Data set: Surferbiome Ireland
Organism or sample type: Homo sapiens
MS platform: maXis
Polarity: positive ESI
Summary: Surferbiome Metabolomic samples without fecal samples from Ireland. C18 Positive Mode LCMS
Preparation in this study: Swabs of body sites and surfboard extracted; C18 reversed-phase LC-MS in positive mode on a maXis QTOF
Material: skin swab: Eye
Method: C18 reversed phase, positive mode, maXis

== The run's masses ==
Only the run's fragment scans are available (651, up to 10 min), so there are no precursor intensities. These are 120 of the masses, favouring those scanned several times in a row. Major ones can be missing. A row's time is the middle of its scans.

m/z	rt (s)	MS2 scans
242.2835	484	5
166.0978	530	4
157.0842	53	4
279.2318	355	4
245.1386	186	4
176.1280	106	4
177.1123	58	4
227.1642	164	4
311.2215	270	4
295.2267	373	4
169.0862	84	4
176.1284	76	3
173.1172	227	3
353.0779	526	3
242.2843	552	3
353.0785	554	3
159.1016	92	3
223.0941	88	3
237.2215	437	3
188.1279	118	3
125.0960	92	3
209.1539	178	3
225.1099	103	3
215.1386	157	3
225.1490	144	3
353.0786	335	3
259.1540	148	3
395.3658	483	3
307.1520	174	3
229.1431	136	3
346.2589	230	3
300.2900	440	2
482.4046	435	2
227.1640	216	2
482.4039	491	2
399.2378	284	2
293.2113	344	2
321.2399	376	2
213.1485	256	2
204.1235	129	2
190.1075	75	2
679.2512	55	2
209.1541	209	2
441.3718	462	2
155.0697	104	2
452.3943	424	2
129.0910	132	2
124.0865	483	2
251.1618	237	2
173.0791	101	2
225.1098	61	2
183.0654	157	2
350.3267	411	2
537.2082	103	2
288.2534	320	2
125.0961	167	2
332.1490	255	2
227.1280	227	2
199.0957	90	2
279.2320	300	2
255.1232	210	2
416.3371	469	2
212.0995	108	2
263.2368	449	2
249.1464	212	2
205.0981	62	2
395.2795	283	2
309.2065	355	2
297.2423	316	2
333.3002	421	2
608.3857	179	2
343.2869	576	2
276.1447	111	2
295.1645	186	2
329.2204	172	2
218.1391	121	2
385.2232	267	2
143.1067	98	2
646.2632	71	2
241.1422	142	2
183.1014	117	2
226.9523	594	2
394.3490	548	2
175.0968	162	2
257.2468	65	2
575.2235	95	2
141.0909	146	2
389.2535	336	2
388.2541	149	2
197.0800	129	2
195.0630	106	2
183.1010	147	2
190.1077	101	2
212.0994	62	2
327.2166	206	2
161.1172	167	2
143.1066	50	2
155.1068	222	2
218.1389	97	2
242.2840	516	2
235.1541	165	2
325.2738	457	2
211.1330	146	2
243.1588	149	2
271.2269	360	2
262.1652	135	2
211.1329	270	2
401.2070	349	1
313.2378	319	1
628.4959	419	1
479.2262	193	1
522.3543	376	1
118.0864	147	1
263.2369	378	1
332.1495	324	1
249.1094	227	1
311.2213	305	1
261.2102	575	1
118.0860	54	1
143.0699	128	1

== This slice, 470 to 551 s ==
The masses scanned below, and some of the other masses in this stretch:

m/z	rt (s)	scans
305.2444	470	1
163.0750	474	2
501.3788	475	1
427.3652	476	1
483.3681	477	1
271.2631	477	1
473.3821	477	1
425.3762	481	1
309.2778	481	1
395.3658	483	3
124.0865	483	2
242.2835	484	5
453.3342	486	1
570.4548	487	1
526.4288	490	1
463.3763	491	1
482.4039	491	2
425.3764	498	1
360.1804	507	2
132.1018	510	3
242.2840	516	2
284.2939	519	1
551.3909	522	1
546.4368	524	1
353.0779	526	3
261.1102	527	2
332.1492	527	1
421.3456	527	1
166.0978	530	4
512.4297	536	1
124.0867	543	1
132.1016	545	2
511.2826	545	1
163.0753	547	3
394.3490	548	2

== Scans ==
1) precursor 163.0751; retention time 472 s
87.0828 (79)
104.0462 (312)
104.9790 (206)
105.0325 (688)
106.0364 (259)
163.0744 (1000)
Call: Ion formula C10H11O2+; adduct and structure open. A better scan would help confirm this.

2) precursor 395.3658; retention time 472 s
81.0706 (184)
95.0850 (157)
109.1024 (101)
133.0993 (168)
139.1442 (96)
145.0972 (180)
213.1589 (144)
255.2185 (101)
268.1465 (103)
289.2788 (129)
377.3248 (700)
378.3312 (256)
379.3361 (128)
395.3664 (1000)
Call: Small ions: 95.0850 C7H11+, 81.0706 C6H9+. No formula scored well. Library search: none.

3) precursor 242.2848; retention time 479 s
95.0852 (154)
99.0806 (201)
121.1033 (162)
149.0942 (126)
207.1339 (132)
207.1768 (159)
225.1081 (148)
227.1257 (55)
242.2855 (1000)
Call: Ion formula probably C16H36N+.

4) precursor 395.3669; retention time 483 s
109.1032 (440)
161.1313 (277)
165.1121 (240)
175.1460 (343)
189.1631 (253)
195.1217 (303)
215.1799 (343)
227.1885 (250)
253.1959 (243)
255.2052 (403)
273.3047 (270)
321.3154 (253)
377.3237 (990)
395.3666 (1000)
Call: No formula scored well. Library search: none.

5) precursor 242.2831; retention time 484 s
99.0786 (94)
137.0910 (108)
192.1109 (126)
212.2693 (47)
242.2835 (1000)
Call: Ion formula probably C16H36N+. A better scan would help confirm this.

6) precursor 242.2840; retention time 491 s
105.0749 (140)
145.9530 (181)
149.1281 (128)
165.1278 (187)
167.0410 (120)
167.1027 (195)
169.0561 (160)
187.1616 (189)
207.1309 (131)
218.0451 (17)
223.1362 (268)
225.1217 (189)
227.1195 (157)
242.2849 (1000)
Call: Ion formula probably C16H36N+. Some main peaks are unassigned, so the spectrum may be mixed.

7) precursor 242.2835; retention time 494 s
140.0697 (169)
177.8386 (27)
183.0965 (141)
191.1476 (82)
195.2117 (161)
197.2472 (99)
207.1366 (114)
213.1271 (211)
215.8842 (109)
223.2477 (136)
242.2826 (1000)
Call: Ion formula probably C16H36N+. A better scan would help confirm this.

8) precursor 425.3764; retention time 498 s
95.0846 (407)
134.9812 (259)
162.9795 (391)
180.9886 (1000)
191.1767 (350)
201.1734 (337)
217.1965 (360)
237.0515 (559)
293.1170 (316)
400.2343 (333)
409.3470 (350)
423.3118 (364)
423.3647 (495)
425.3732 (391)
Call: Ion formula probably C30H49O+. A better scan would help confirm this. Some main peaks are unassigned, so the spectrum may be mixed.

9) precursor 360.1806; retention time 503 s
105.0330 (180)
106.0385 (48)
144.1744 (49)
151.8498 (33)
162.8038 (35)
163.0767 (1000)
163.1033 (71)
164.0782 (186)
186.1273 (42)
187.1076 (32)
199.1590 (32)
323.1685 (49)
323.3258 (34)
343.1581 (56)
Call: Ion formula C20H26NO5+; adduct and structure open. A better scan would help confirm this.

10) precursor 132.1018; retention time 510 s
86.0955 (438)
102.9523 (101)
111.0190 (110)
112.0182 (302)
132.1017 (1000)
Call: C6H14NO2+; most likely C6H13NO2 as [M+H]+. No structure assigned.

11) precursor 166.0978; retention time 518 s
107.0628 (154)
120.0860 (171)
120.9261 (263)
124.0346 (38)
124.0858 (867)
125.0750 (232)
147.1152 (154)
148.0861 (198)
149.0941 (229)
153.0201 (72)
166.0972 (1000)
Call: Ion formula probably C8H12N3O+.

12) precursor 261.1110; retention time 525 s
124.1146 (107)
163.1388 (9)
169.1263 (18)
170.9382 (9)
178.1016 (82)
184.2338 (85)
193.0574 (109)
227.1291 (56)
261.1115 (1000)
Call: Ion formula C13H18NaO4+; adduct and structure open. Another ion of the same compound would help confirm this.

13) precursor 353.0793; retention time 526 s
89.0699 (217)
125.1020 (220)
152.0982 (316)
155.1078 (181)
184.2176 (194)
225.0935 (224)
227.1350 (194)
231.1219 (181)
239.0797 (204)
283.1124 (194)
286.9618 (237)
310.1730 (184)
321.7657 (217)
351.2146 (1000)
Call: Small ions: 89.0699 C3H9N2O+. No formula scored well. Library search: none.

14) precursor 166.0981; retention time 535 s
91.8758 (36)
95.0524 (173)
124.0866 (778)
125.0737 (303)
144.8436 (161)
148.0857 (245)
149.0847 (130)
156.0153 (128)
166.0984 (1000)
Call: Ion formula probably C8H12N3O+.

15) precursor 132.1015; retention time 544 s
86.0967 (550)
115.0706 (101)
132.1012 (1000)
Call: C6H14NO2+; most likely C6H13NO2 as [M+H]+. No structure assigned. (p = 0.88). Likely class: Carboxylic acids and derivatives. A better scan would help confirm this.
Peak assignments:
86.0967 = C5H12N+ (loss of CH2O2)
132.1012 = C6H14NO2+ precursor
Candidates for C6H13NO2 [M+H]+, with the chance of each:
2-(propylamino)propanoic acid, CCCNC(C)C(=O)O, p=8%
Leucine, CC(C)CC(N)C(=O)O, p=7%
other, p=85%

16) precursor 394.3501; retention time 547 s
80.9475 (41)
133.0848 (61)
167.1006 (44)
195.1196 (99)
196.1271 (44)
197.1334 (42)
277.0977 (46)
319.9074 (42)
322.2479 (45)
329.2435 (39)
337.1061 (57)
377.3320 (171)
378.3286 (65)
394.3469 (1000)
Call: No formula scored well. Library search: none.

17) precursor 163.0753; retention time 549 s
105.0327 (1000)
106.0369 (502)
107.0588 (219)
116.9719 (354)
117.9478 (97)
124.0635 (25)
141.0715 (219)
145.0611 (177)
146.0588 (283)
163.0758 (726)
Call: C10H11O2+; most likely C10H10O2 as [M+H]+. No structure assigned.

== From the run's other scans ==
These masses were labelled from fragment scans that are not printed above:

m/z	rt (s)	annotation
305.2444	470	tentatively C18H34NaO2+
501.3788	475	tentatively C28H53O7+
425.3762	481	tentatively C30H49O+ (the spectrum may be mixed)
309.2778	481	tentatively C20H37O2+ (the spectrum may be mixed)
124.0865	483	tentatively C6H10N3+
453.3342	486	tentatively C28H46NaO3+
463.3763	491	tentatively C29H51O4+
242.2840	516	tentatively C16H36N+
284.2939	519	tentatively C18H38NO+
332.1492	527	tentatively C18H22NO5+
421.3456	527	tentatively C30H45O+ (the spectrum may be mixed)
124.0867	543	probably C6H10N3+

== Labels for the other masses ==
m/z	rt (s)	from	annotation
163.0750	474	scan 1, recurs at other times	probably C10H11O2+ (perhaps background, or a peak's tail)
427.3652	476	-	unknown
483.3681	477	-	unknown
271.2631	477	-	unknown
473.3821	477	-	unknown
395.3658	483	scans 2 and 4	unknown
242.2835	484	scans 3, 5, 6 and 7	tentatively C16H36N+
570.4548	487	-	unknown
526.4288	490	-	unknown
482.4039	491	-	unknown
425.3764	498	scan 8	tentatively C30H49O+ (the spectrum may be mixed)
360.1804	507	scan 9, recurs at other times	probably C20H26NO5+ (perhaps background, or a peak's tail)
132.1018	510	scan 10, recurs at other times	probably C6H13NO2 [M+H]+ (perhaps background, or a peak's tail)
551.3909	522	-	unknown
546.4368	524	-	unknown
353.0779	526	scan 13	unknown
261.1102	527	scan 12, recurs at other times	probably C13H18NaO4+ (perhaps background, or a peak's tail)
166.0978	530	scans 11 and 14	tentatively C8H12N3O+
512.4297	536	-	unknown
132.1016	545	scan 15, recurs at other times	probably C6H13NO2 [M+H]+ (perhaps background, or a peak's tail)
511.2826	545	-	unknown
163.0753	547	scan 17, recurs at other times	probably C10H10O2 [M+H]+ (perhaps background, or a peak's tail)
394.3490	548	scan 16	unknown